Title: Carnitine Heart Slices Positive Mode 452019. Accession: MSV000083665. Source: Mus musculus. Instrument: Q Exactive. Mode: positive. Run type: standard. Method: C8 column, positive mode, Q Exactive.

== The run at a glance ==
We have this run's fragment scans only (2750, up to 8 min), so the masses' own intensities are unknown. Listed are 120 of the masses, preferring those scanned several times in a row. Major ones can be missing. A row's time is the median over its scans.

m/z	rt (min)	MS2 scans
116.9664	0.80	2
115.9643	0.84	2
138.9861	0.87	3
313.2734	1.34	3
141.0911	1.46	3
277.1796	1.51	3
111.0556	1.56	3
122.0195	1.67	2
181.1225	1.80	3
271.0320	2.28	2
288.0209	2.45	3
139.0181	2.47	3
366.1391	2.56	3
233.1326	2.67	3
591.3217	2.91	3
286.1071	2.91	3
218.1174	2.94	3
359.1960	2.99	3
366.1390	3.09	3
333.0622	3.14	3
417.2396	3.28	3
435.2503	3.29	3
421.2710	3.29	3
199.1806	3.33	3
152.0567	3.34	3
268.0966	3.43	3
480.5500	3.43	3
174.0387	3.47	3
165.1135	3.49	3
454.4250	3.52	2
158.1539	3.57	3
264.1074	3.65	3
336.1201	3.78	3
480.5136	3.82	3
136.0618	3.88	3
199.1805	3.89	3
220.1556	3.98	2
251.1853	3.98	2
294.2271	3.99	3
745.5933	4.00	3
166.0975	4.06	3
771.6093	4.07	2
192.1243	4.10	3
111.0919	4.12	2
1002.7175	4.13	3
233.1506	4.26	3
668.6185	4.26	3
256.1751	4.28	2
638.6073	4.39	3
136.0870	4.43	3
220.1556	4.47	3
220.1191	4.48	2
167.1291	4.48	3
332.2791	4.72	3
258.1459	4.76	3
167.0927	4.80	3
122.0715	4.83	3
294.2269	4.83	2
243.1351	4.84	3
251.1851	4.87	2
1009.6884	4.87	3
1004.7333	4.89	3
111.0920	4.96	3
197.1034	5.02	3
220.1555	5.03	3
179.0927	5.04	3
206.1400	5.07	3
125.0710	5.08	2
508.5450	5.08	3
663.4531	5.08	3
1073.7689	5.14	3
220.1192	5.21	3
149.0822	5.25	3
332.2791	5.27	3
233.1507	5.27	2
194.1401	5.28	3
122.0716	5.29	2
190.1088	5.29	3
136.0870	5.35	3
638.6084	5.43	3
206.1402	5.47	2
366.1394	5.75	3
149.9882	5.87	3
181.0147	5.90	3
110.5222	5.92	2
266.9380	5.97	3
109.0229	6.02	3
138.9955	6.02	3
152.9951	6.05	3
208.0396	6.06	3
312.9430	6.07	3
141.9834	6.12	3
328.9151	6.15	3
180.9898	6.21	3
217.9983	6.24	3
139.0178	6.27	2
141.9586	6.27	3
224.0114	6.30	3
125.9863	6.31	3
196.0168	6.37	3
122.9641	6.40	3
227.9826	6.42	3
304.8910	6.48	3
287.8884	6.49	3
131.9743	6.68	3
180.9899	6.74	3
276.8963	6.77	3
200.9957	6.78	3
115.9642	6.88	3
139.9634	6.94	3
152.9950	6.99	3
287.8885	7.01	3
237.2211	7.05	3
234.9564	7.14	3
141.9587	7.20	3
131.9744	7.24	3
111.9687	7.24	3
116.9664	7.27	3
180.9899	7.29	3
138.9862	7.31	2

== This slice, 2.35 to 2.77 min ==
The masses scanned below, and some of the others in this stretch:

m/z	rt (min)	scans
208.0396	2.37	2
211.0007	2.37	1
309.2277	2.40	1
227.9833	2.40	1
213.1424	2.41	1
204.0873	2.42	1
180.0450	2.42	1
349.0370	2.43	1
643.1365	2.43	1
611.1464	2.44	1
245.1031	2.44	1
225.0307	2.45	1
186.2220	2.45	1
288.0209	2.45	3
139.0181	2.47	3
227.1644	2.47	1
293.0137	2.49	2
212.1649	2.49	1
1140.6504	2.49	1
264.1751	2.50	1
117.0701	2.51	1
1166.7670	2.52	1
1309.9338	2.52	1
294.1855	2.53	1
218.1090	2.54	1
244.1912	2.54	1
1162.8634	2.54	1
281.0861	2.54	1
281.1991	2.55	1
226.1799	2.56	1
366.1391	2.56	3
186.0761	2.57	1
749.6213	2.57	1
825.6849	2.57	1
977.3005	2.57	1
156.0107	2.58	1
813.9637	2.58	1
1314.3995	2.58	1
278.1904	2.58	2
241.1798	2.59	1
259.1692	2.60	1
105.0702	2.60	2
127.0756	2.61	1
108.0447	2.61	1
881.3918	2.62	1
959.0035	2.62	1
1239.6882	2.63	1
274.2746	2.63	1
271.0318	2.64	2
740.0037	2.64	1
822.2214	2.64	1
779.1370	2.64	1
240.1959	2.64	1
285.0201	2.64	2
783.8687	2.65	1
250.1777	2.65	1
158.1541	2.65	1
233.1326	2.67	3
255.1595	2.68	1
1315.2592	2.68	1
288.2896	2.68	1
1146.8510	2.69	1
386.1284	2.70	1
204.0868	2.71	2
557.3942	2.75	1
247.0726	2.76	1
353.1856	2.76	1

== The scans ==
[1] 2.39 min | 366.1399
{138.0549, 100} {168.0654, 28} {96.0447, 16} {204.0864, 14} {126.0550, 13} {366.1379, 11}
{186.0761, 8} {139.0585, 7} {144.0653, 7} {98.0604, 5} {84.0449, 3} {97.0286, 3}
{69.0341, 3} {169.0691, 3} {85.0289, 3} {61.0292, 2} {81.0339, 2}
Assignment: [M+H-H2O]+ of C14H25NO11: Gal.beta.1-4GlcNAc, CC(=O)NC1C(O)OC(CO)C(OC2OC(CO)C(O)C(O)C2O)C1O, or an isomer much like it. Likely class: Organooxygen compounds.
Structure candidates for C14H25NO11 [M+H-H2O]+, most likely first: Gal.beta.1-4GlcNAc, CC(=O)NC1C(O)OC(CO)C(OC2OC(CO)C(O)C(O)C2O)C1O, p=0.32; Glycan Lacto-N-biose, CC(=O)NC1C(O)OC(CO)C(O)C1OC1OC(CO)C(O)C(O)C1O, p=0.06; other, p=0.62
Annotated peaks: 96.0447: C5H6NO+; 98.0604: C5H8NO+; 126.0550: C6H8NO2+; 138.0549: C7H8NO2+; 144.0653: C6H10NO3+; 168.0654: C8H10NO3+ loss of C6H14O7; 186.0761: C8H12NO4+ loss of C6H12O6; 204.0864: C8H14NO5+ loss of C6H10O5; 366.1379: precursor

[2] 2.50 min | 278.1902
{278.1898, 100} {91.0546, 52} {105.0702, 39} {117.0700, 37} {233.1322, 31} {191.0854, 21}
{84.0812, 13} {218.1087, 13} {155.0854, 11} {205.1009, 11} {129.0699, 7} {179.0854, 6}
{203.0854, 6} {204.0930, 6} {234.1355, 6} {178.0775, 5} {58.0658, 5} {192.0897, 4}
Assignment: Level 2: Amitriptyline | C20H23N | [M+H]+ | CN(C)CCC=C1c2ccccc2CCc2ccccc21 Regioisomers cannot be ruled out by MS2. Class: Dibenzocycloheptenes.
Annotated peaks: 58.0658: C3H8N+ dimethyliminium; 84.0812: C5H10N+ loss of C15H14; 91.0546: C7H7+ benzyl/tropylium; 105.0702: C8H9+ loss of C12H15N; 117.0700: C9H9+ loss of C11H15N; 129.0699: C10H9+ loss of C10H15N; 155.0854: C12H11+ loss of C8H13N; 178.0775: C14H10+•; 179.0854: C14H11+ loss of C6H13N; 191.0854: C15H11+ loss of C5H13N; 204.0930: C16H12+•; 205.1009: C16H13+ (*C=C1c2ccccc2CCc2ccccc21); 218.1087: C17H14+•; 233.1322: C18H17+ loss of C2H7N; 278.1898: precursor

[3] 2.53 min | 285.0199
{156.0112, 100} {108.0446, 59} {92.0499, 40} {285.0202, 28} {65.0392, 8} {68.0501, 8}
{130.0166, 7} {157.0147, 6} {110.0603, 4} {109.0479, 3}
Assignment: Neutral formula C10H9ClN4O2S ([M+H]+); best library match Sulfachloropyridazine, SMILES Nc1ccc(S(=O)(=O)Nc2ccc(Cl)nn2)cc1. The isomer Sulfaclozine (Nc1ccc(S(=O)(=O)Nc2cncc(Cl)n2)cc1) fits about as well. Class: Benzenoids > Benzene and substituted derivatives.
Annotated peaks: 65.0392: C5H5+; 68.0501: C4H6N+; 92.0499: C6H6N+ loss of C4H4ClN3O2S; 108.0446: C6H6NO+ loss of C4H4ClN3OS; 110.0603: C6H8NO+ loss of C4H2ClN3OS; 130.0166: C4H5ClN3+ loss of C6H5NO2S; 156.0112: C6H6NO2S+ loss of C4H4ClN3; 285.0202: precursor

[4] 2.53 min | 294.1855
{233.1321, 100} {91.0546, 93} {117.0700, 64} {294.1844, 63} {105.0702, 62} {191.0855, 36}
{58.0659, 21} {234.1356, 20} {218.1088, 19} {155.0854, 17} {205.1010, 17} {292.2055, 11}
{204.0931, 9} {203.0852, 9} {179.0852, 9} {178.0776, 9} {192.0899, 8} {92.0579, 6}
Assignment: Likely Amitriptylinoxide, C[N+](C)([O-])CCC=C1c2ccccc2CCc2ccccc21 (C20H23NO, [M+H]+). Likely class: Dibenzocycloheptenes.
Structure candidates for C20H23NO [M+H]+, most likely first: Amitriptylinoxide, C[N+](C)([O-])CCC=C1c2ccccc2CCc2ccccc21, p=0.82; other, p=0.18
Annotated peaks: 58.0659: C3H8N+ dimethyliminium; 91.0546: C7H7+ benzyl/tropylium; 105.0702: C8H9+ loss of C12H15NO; 117.0700: C9H9+ loss of C11H15NO; 155.0854: C12H11+ loss of C8H13NO; 179.0852: C14H11+ loss of C6H13NO; 191.0855: C15H11+ loss of C5H13NO; 205.1010: C16H13+ (*C=C1c2ccccc2CCc2ccccc21); 218.1088: C17H14+•; 233.1321: C18H17+ (*CCC=C1c2ccccc2CCc2ccccc21); 294.1844: precursor

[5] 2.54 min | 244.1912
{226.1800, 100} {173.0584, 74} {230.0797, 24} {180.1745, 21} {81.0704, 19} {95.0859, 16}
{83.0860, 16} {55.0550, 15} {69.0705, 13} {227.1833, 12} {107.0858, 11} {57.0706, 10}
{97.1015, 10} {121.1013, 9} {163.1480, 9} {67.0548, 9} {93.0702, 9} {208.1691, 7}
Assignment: Ion C13H26NO3+, likely [M+H]+ of C13H25NO3; structure open. Likely class: Fatty Acyls.
Structure candidates for C13H25NO3 [M+H]+, most likely first: 13-amino-13-oxotridecanoic acid, NC(=O)CCCCCCCCCCCC(=O)O (in silico), p=0.21; other, p=0.79
Annotated peaks: 55.0550: C4H7+ loss of C9H19NO3; 57.0706: C4H9+ loss of C9H17NO3; 67.0548: C5H7+ loss of C8H19NO3; 69.0705: C5H9+ loss of C8H17NO3; 81.0704: C6H9+ loss of C7H17NO3; 83.0860: C6H11+ loss of C7H15NO3; 93.0702: C7H9+; 95.0859: C7H11+ loss of C6H15NO3; 97.1015: C7H13+ loss of C6H13NO3; 107.0858: C8H11+; 121.1013: C9H13+; 163.1480: C12H19+; 180.1745: C12H22N+ loss of CH2O2 + H2O; 208.1691: C13H22NO+ loss of 2 H2O; 226.1800: C13H24NO2+ loss of H2O

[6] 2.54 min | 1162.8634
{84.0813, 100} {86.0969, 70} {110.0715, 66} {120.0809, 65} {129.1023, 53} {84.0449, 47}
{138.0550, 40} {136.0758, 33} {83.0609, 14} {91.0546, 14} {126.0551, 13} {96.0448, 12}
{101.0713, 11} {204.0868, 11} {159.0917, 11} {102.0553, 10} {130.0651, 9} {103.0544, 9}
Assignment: Low-mass fragments fit 159.0917 C10H11N2+, 138.0550 C7H8NO2+, 136.0758 C8H10NO+, 130.0651 C9H8N+, 129.1023 C6H13N2O+, 126.0551 C6H8NO2+, 120.0809 C8H10N+, 110.0715 C5H8N3+, 103.0544 C8H7+, 102.0553 C4H8NO2+, 101.0713 C4H9N2O+, 96.0448 C5H6NO+, 91.0546 C7H7+, 86.0969 C5H12N+, 84.0813 C5H10N+, 84.0449 C4H6NO+, 83.0609 C4H7N2+. Commonly read as 136.0758 (tyrosine immonium), 120.0809 (phenylalanine immonium), 110.0715 (histidine immonium), though other structures fit. No formula scored well. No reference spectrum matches.

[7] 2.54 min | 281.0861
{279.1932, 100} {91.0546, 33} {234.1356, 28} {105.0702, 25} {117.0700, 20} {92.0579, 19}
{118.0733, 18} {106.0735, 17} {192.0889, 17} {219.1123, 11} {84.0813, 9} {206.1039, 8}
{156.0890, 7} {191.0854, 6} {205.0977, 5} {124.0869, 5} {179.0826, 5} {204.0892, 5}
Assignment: Low-mass fragments fit 124.0869 C6H10N3+, 117.0700 C9H9+, 105.0702 C8H9+, 91.0546 C7H7+. Commonly read as 91.0546 (benzyl or tropylium), though other structures fit. No formula scored well. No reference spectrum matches.

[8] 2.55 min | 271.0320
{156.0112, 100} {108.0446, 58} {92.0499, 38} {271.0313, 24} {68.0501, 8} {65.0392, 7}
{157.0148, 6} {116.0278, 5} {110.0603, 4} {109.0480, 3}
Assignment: Neutral formula C9H10N4O2S2 ([M+H]+); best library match sulfamethizole, SMILES c1cc(N)ccc1S(=O)(=O)Nc1nnc(C)s1.
Annotated peaks: 65.0392: C5H5+; 92.0499: C6H6N+ (*c1ccc(N)cc1); 108.0446: C6H6NO+ loss of C3H5N3OS2; 110.0603: C6H8NO+ loss of C3H3N3OS2; 116.0278: C3H6N3S+ loss of C6H5NO2S; 156.0112: C6H6NO2S+ (*S(=O)(=O)c1ccc(N)cc1); 271.0313: precursor

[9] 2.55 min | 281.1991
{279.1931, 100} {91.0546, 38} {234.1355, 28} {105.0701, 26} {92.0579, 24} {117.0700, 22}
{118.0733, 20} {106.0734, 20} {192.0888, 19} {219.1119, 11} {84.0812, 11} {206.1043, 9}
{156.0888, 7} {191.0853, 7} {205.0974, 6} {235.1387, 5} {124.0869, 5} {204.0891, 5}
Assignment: Low-mass fragments fit 124.0869 C6H10N3+, 117.0700 C9H9+, 105.0701 C8H9+, 91.0546 C7H7+, 84.0812 C5H10N+. Commonly read as 91.0546 (benzyl or tropylium), though other structures fit. No formula scored well. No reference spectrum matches.

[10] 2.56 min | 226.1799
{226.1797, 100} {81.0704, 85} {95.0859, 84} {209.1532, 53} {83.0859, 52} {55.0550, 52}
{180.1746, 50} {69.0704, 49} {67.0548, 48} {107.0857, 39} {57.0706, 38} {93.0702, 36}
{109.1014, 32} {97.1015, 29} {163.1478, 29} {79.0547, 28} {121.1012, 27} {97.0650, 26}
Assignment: Appears at about the same time as scan 5, and together they fit one molecule, C13H25NO3, as [M+H]+ there and [M+H-H2O]+ here. That would make the ion C13H24NO2+.
Annotated peaks: 55.0550: C4H7+ loss of C9H17NO2; 57.0706: C4H9+ loss of C9H15NO2; 67.0548: C5H7+ loss of C8H17NO2; 69.0704: C5H9+ loss of C8H15NO2; 79.0547: C6H7+ loss of C7H17NO2; 81.0704: C6H9+ loss of C7H15NO2; 83.0859: C6H11+ loss of C7H13NO2; 93.0702: C7H9+ loss of C6H15NO2; 95.0859: C7H11+ loss of C6H13NO2; 97.0650: C6H9O+ loss of C7H15NO; 97.1015: C7H13+ loss of C6H11NO2; 107.0857: C8H11+ loss of C5H13NO2; 109.1014: C8H13+ loss of C5H11NO2; 121.1012: C9H13+ loss of C4H11NO2; 163.1478: C12H19+ loss of CH5NO2; 180.1746: C12H22N+ loss of CH2O2; 209.1532: C13H21O2+ loss of NH3; 226.1797: precursor

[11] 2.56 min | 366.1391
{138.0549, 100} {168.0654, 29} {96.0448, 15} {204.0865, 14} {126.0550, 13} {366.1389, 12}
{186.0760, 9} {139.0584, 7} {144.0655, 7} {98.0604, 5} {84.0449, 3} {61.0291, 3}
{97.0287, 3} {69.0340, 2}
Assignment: [M+H-H2O]+ of C14H25NO11: Gal.beta.1-4GlcNAc, CC(=O)NC1C(O)OC(CO)C(OC2OC(CO)C(O)C(O)C2O)C1O, or an isomer much like it. Likely class: Organooxygen compounds.
Structure candidates for C14H25NO11 [M+H-H2O]+, most likely first: Gal.beta.1-4GlcNAc, CC(=O)NC1C(O)OC(CO)C(OC2OC(CO)C(O)C(O)C2O)C1O, p=0.33; Glycan Lacto-N-biose, CC(=O)NC1C(O)OC(CO)C(O)C1OC1OC(CO)C(O)C(O)C1O, p=0.06; other, p=0.61
Annotated peaks: 96.0448: C5H6NO+; 98.0604: C5H8NO+; 126.0550: C6H8NO2+; 138.0549: C7H8NO2+; 144.0655: C6H10NO3+; 168.0654: C8H10NO3+ loss of C6H14O7; 186.0760: C8H12NO4+ loss of C6H12O6; 204.0865: C8H14NO5+ loss of C6H10O5; 366.1389: precursor

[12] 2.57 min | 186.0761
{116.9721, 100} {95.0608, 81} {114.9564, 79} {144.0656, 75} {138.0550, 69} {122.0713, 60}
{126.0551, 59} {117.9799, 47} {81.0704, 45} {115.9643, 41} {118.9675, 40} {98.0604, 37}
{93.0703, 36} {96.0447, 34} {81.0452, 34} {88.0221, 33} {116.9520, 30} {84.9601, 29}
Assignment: Ion formula C8H12NO4+; adduct and structure open. Another ion of the same compound would help confirm this.

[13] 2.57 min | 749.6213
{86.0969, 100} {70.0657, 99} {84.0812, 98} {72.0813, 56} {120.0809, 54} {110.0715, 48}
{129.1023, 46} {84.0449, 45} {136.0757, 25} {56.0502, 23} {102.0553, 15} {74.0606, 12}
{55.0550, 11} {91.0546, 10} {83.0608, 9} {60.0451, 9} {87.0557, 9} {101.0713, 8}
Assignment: Low-mass fragments fit 136.0757 C8H10NO+, 129.1023 C6H13N2O+, 120.0809 C8H10N+, 110.0715 C5H8N3+, 102.0553 C4H8NO2+, 101.0713 C4H9N2O+, 91.0546 C7H7+, 87.0557 C3H7N2O+, 86.0969 C5H12N+, 84.0812 C5H10N+, 84.0449 C4H6NO+, 83.0608 C4H7N2+. Commonly read as 136.0757 (tyrosine immonium), 120.0809 (phenylalanine immonium), 110.0715 (histidine immonium), though other structures fit. No formula scored well. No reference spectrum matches.

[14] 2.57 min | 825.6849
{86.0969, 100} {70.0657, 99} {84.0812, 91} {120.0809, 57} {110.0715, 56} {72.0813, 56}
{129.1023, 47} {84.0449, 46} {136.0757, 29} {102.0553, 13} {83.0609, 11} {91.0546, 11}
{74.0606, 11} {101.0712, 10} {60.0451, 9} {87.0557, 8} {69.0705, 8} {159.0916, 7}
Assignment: Low-mass fragments fit 159.0916 C10H11N2+, 136.0757 C8H10NO+, 129.1023 C6H13N2O+, 120.0809 C8H10N+, 110.0715 C5H8N3+, 102.0553 C4H8NO2+, 101.0712 C4H9N2O+, 91.0546 C7H7+, 87.0557 C3H7N2O+, 86.0969 C5H12N+, 84.0812 C5H10N+, 84.0449 C4H6NO+, 83.0609 C4H7N2+. Commonly read as 136.0757 (tyrosine immonium), 120.0809 (phenylalanine immonium), 110.0715 (histidine immonium), though other structures fit. No formula scored well. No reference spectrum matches.

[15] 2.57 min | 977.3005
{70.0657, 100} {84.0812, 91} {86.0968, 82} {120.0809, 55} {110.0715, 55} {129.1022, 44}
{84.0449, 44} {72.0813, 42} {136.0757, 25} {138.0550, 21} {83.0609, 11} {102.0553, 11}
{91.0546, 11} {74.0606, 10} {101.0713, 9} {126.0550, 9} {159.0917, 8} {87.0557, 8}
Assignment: Low-mass fragments fit 159.0917 C10H11N2+, 138.0550 C7H8NO2+, 136.0757 C8H10NO+, 129.1022 C6H13N2O+, 126.0550 C6H8NO2+, 120.0809 C8H10N+, 110.0715 C5H8N3+, 102.0553 C4H8NO2+, 101.0713 C4H9N2O+, 91.0546 C7H7+, 87.0557 C3H7N2O+, 86.0968 C5H12N+, 84.0812 C5H10N+, 84.0449 C4H6NO+, 83.0609 C4H7N2+. Commonly read as 136.0757 (tyrosine immonium), 120.0809 (phenylalanine immonium), 110.0715 (histidine immonium), though other structures fit. No formula scored well. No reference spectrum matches.

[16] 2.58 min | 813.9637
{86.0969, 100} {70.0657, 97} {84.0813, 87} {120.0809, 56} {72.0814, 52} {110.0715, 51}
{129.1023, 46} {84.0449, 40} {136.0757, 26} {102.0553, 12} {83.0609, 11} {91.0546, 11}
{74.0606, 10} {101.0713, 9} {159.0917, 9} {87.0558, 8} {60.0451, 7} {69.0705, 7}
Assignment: Low-mass fragments fit 159.0917 C10H11N2+, 136.0757 C8H10NO+, 129.1023 C6H13N2O+, 120.0809 C8H10N+, 110.0715 C5H8N3+, 102.0553 C4H8NO2+, 101.0713 C4H9N2O+, 91.0546 C7H7+, 87.0558 C3H7N2O+, 86.0969 C5H12N+, 84.0813 C5H10N+, 84.0449 C4H6NO+, 83.0609 C4H7N2+. Commonly read as 136.0757 (tyrosine immonium), 120.0809 (phenylalanine immonium), 110.0715 (histidine immonium), though other structures fit. No formula scored well. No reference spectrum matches.

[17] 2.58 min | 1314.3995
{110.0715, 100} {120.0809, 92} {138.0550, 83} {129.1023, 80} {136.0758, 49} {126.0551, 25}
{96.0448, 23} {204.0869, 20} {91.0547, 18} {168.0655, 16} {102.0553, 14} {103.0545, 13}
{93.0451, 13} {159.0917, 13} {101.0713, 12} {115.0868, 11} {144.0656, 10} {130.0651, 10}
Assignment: Low-mass fragments fit 168.0655 C8H10NO3+, 159.0917 C10H11N2+, 144.0656 C6H10NO3+, 138.0550 C7H8NO2+, 136.0758 C8H10NO+, 130.0651 C9H8N+, 129.1023 C6H13N2O+, 126.0551 C6H8NO2+, 120.0809 C8H10N+, 115.0868 C5H11N2O+, 110.0715 C5H8N3+, 103.0545 C8H7+, 102.0553 C4H8NO2+, 101.0713 C4H9N2O+, 96.0448 C5H6NO+, 93.0451 C5H5N2+, 91.0547 C7H7+. Commonly read as 136.0758 (tyrosine immonium), 120.0809 (phenylalanine immonium), 110.0715 (histidine immonium), though other structures fit. No formula scored well. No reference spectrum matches.

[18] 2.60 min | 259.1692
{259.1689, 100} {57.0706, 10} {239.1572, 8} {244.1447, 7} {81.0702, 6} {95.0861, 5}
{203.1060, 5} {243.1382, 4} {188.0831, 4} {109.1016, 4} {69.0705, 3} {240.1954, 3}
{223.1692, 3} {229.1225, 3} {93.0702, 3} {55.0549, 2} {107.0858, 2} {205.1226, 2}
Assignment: Ion formula C17H23O2+; adduct and structure open.
Annotated peaks: 55.0549: C4H7+; 57.0706: C4H9+; 69.0705: C5H9+ loss of C12H14O2; 81.0702: C6H9+ loss of C11H14O2; 93.0702: C7H9+ loss of C10H14O2; 95.0861: C7H11+ loss of C10H12O2; 107.0858: C8H11+ loss of C9H12O2; 109.1016: C8H13+ loss of C9H10O2; 188.0831: C12H12O2+•; 203.1060: C13H15O2+ loss of C4H8; 205.1226: C13H17O2+ loss of C4H6; 229.1225: C15H17O2+ loss of C2H6; 243.1382: C16H19O2+ loss of CH4; 259.1689: precursor

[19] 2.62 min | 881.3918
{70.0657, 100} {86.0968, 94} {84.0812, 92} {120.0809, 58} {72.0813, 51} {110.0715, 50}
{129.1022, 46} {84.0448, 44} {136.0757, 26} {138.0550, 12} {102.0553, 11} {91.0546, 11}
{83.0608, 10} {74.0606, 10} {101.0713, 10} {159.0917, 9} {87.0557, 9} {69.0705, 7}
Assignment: Low-mass fragments fit 159.0917 C10H11N2+, 138.0550 C7H8NO2+, 136.0757 C8H10NO+, 129.1022 C6H13N2O+, 120.0809 C8H10N+, 110.0715 C5H8N3+, 102.0553 C4H8NO2+, 101.0713 C4H9N2O+, 91.0546 C7H7+, 87.0557 C3H7N2O+, 86.0968 C5H12N+, 84.0812 C5H10N+, 84.0448 C4H6NO+, 83.0608 C4H7N2+, 74.0606 C3H8NO+. Commonly read as 136.0757 (tyrosine immonium), 120.0809 (phenylalanine immonium), 110.0715 (histidine immonium), though other structures fit. No formula scored well. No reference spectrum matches.

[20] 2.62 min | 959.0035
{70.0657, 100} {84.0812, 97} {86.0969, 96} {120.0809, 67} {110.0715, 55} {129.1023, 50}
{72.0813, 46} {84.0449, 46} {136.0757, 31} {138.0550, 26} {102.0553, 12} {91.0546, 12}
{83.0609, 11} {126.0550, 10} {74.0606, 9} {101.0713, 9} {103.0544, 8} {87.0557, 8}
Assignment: Low-mass fragments fit 138.0550 C7H8NO2+, 136.0757 C8H10NO+, 129.1023 C6H13N2O+, 126.0550 C6H8NO2+, 120.0809 C8H10N+, 110.0715 C5H8N3+, 103.0544 C8H7+, 102.0553 C4H8NO2+, 101.0713 C4H9N2O+, 91.0546 C7H7+, 87.0557 C3H7N2O+, 86.0969 C5H12N+, 84.0812 C5H10N+, 84.0449 C4H6NO+, 83.0609 C4H7N2+, 74.0606 C3H8NO+. Commonly read as 136.0757 (tyrosine immonium), 120.0809 (phenylalanine immonium), 110.0715 (histidine immonium), though other structures fit. No formula scored well. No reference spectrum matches.

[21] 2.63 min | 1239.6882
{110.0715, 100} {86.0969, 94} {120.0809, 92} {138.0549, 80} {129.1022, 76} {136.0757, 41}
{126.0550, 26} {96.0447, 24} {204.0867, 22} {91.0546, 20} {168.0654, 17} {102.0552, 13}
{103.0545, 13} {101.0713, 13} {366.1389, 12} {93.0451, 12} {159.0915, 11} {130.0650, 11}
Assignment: Low-mass fragments fit 168.0654 C8H10NO3+, 159.0915 C10H11N2+, 138.0549 C7H8NO2+, 136.0757 C8H10NO+, 130.0650 C9H8N+, 129.1022 C6H13N2O+, 126.0550 C6H8NO2+, 120.0809 C8H10N+, 110.0715 C5H8N3+, 103.0545 C8H7+, 102.0552 C4H8NO2+, 101.0713 C4H9N2O+, 96.0447 C5H6NO+, 93.0451 C5H5N2+, 91.0546 C7H7+, 86.0969 C5H12N+. Commonly read as 136.0757 (tyrosine immonium), 120.0809 (phenylalanine immonium), 110.0715 (histidine immonium), though other structures fit. No formula scored well. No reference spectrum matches.

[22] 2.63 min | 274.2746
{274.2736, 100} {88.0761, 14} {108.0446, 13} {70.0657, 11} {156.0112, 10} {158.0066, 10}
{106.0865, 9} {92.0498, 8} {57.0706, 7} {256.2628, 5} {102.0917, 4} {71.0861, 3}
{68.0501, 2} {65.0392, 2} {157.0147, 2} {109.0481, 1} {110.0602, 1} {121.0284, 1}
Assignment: Ion formula C16H36NO2+; adduct and structure open.
Annotated peaks: 57.0706: C4H9+; 65.0392: C5H5+; 71.0861: C5H11+; 256.2628: C16H34NO+ loss of H2O; 274.2736: precursor

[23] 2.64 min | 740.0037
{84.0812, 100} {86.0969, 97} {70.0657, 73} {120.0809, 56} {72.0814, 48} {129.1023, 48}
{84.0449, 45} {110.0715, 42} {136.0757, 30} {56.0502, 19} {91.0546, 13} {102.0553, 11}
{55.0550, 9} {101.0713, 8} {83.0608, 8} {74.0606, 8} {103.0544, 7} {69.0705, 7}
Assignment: Low-mass fragments fit 136.0757 C8H10NO+, 129.1023 C6H13N2O+, 120.0809 C8H10N+, 110.0715 C5H8N3+, 103.0544 C8H7+, 102.0553 C4H8NO2+, 101.0713 C4H9N2O+, 91.0546 C7H7+, 86.0969 C5H12N+, 84.0812 C5H10N+, 84.0449 C4H6NO+, 83.0608 C4H7N2+. Commonly read as 136.0757 (tyrosine immonium), 120.0809 (phenylalanine immonium), 110.0715 (histidine immonium), though other structures fit. No formula scored well. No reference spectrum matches.

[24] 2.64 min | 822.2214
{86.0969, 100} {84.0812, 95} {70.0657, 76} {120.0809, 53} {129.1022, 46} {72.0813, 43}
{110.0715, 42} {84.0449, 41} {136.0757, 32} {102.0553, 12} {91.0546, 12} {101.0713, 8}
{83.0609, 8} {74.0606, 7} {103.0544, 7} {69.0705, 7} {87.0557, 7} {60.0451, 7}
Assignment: Low-mass fragments fit 136.0757 C8H10NO+, 129.1022 C6H13N2O+, 120.0809 C8H10N+, 110.0715 C5H8N3+, 103.0544 C8H7+, 102.0553 C4H8NO2+, 101.0713 C4H9N2O+, 91.0546 C7H7+, 87.0557 C3H7N2O+, 86.0969 C5H12N+, 84.0812 C5H10N+, 84.0449 C4H6NO+, 83.0609 C4H7N2+. Commonly read as 136.0757 (tyrosine immonium), 120.0809 (phenylalanine immonium), 110.0715 (histidine immonium), though other structures fit. No formula scored well. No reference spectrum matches.

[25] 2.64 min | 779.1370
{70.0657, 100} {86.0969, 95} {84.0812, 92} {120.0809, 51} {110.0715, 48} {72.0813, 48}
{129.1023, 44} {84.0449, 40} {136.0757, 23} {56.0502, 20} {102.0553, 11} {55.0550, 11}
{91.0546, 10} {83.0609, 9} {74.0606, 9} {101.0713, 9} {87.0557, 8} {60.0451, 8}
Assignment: Low-mass fragments fit 136.0757 C8H10NO+, 129.1023 C6H13N2O+, 120.0809 C8H10N+, 110.0715 C5H8N3+, 102.0553 C4H8NO2+, 101.0713 C4H9N2O+, 91.0546 C7H7+, 87.0557 C3H7N2O+, 86.0969 C5H12N+, 84.0812 C5H10N+, 84.0449 C4H6NO+, 83.0609 C4H7N2+. Commonly read as 136.0757 (tyrosine immonium), 120.0809 (phenylalanine immonium), 110.0715 (histidine immonium), though other structures fit. No formula scored well. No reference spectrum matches.

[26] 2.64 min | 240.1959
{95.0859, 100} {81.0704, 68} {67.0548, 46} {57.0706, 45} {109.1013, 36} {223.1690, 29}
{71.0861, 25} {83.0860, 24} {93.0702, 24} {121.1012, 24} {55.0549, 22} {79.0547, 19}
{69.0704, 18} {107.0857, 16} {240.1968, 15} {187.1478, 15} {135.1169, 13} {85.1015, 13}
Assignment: Ion C14H26NO2+, likely [M+NH4]+ of C14H22O2; structure open.
Annotated peaks: 55.0549: C4H7+ loss of C10H19NO2; 57.0706: C4H9+ loss of C10H17NO2; 67.0548: C5H7+ loss of C9H19NO2; 69.0704: C5H9+ loss of C9H17NO2; 71.0861: C5H11+ loss of C9H15NO2; 79.0547: C6H7+ loss of C8H19NO2; 81.0704: C6H9+ loss of C8H17NO2; 83.0860: C6H11+ loss of C8H15NO2; 85.1015: C6H13+ loss of C8H13NO2; 93.0702: C7H9+ loss of C7H17NO2; 95.0859: C7H11+ loss of C7H15NO2; 107.0857: C8H11+ loss of C6H15NO2; 109.1013: C8H13+ loss of C6H13NO2; 121.1012: C9H13+ loss of C5H13NO2; 135.1169: C10H15+ loss of C4H11NO2; 187.1478: C14H19+ loss of 2 H2O + NH3; 223.1690: C14H23O2+ loss of NH3; 240.1968: precursor

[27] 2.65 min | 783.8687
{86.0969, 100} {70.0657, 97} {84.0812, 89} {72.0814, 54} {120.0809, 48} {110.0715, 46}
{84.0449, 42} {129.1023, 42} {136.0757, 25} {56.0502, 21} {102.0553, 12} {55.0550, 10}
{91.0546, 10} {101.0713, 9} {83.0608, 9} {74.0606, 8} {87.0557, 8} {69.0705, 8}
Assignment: Low-mass fragments fit 136.0757 C8H10NO+, 129.1023 C6H13N2O+, 120.0809 C8H10N+, 110.0715 C5H8N3+, 102.0553 C4H8NO2+, 101.0713 C4H9N2O+, 91.0546 C7H7+, 87.0557 C3H7N2O+, 86.0969 C5H12N+, 84.0812 C5H10N+, 84.0449 C4H6NO+, 83.0608 C4H7N2+. Commonly read as 136.0757 (tyrosine immonium), 120.0809 (phenylalanine immonium), 110.0715 (histidine immonium), though other structures fit. No formula scored well. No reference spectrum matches.

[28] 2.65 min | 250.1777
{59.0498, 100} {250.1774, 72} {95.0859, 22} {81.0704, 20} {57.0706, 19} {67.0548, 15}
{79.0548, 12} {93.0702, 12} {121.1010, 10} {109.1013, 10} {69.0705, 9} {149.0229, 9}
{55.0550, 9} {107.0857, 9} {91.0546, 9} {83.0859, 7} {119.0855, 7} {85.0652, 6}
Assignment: Ion formula C13H25NNaO2+; adduct and structure open. Another ion of the same compound would help confirm this.
Annotated peaks: 55.0550: C4H7+ loss of C9H18NNaO2; 57.0706: C4H9+ loss of C9H16NNaO2; 59.0498: C3H7O+ loss of C10H18NNaO; 67.0548: C5H7+ loss of C8H18NNaO2; 69.0705: C5H9+ loss of C8H16NNaO2; 79.0548: C6H7+; 81.0704: C6H9+ loss of C7H16NNaO2; 83.0859: C6H11+ loss of C7H14NNaO2; 85.0652: C5H9O+ loss of C8H16NNaO; 91.0546: C7H7+; 93.0702: C7H9+; 95.0859: C7H11+ loss of C6H14NNaO2; 107.0857: C8H11+; 109.1013: C8H13+ loss of C5H12NNaO2; 119.0855: C9H11+; 121.1010: C9H13+; 250.1774: precursor

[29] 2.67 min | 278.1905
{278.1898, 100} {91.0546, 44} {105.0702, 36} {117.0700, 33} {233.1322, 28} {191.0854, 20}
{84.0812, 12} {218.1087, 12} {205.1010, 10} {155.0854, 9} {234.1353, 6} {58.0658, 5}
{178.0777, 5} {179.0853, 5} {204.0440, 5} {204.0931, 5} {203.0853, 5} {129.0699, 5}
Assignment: Ion formula C20H24N+; adduct and structure open. Likely class: Dibenzocycloheptenes.
Annotated peaks: 58.0658: C3H8N+; 84.0812: C5H10N+ loss of C15H14; 91.0546: C7H7+ loss of C13H17N; 105.0702: C8H9+ loss of C12H15N; 117.0700: C9H9+ loss of C11H15N; 129.0699: C10H9+ loss of C10H15N; 155.0854: C12H11+ loss of C8H13N; 178.0777: C14H10+•; 179.0853: C14H11+ loss of C6H13N; 191.0854: C15H11+ loss of C5H13N; 204.0931: C16H12+•; 205.1010: C16H13+ loss of C4H11N; 218.1087: C17H14+•; 233.1322: C18H17+ loss of C2H7N; 278.1898: precursor

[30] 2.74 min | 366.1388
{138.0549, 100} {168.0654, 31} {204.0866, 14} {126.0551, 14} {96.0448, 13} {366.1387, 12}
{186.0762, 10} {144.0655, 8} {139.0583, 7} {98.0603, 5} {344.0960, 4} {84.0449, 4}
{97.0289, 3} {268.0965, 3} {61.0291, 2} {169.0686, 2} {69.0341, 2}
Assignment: [M+H-H2O]+ of C14H25NO11: Gal.beta.1-4GlcNAc, CC(=O)NC1C(O)OC(CO)C(OC2OC(CO)C(O)C(O)C2O)C1O, or an isomer much like it. Likely class: Organooxygen compounds.
Structure candidates for C14H25NO11 [M+H-H2O]+, most likely first: Gal.beta.1-4GlcNAc, CC(=O)NC1C(O)OC(CO)C(OC2OC(CO)C(O)C(O)C2O)C1O, p=0.32; Glycan Lacto-N-biose, CC(=O)NC1C(O)OC(CO)C(O)C1OC1OC(CO)C(O)C(O)C1O, p=0.06; other, p=0.62
Annotated peaks: 96.0448: C5H6NO+; 98.0603: C5H8NO+; 126.0551: C6H8NO2+; 138.0549: C7H8NO2+; 144.0655: C6H10NO3+; 168.0654: C8H10NO3+ loss of C6H14O7; 186.0762: C8H12NO4+ loss of C6H12O6; 204.0866: C8H14NO5+ loss of C6H10O5; 366.1387: precursor

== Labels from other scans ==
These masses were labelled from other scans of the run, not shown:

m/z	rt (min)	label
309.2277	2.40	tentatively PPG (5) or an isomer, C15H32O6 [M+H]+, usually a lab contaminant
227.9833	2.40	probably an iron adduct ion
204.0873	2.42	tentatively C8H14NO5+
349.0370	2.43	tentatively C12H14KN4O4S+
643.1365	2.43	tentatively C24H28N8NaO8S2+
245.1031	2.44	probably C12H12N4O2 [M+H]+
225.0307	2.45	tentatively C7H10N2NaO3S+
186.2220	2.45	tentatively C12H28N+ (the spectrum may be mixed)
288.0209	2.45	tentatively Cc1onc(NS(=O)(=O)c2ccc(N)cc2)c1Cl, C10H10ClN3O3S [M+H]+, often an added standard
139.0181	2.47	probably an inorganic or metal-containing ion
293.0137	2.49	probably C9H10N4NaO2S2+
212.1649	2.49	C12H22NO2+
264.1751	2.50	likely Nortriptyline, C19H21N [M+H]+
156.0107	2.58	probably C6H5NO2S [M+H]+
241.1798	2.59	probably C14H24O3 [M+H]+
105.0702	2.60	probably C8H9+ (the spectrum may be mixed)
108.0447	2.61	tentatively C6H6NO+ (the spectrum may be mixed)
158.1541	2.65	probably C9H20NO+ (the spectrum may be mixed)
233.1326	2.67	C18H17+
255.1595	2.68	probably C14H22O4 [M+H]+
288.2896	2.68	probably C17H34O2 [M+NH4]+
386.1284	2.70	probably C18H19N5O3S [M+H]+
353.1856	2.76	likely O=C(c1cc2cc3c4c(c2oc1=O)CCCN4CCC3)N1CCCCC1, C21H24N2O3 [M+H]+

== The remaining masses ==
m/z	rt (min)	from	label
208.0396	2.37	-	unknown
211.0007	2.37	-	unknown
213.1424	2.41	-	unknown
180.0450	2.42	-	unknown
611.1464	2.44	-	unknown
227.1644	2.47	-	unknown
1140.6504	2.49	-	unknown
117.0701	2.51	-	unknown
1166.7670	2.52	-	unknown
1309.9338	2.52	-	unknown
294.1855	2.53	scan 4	likely Amitriptylinoxide, C20H23NO [M+H]+
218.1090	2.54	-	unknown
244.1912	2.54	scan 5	probably C13H25NO3 [M+H]+
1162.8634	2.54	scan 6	unknown
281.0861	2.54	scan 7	unknown
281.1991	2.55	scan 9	unknown
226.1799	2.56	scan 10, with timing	probably [M+H-H2O]+ of the molecule that gives 244.1912 (C13H25NO3)
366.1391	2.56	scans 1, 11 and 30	Gal.beta.1-4GlcNAc or an isomer, C14H25NO11 [M+H-H2O]+
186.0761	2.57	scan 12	probably C8H12NO4+
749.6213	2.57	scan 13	unknown
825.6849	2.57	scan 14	unknown
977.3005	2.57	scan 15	unknown
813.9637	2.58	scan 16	unknown
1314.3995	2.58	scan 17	unknown
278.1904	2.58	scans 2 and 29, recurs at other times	putatively Amitriptyline, C20H23N [M+H]+ (perhaps background, or a peak's tail)
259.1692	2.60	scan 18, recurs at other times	C17H23O2+ (perhaps background, or a peak's tail)
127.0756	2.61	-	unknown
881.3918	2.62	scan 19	unknown
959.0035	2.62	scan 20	unknown
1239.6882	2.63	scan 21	unknown
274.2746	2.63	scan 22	C16H36NO2+
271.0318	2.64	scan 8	putatively sulfamethizole, C9H10N4O2S2 [M+H]+, often an added standard
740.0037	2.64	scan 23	unknown
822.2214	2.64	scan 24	unknown
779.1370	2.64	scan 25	unknown
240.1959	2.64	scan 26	probably C14H22O2 [M+NH4]+
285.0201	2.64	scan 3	putatively Sulfachloropyridazine or an isomer, C10H9ClN4O2S [M+H]+, often an added standard
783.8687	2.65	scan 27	unknown
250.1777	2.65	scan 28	probably C13H25NNaO2+
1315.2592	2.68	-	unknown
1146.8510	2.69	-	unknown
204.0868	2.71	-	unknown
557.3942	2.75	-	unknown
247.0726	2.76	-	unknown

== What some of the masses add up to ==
- At 2.54 min, 2 masses probably come from one molecule, C13H25NO3: 244.1912 [M+H]+ and 226.1799 [M+H-H2O]+.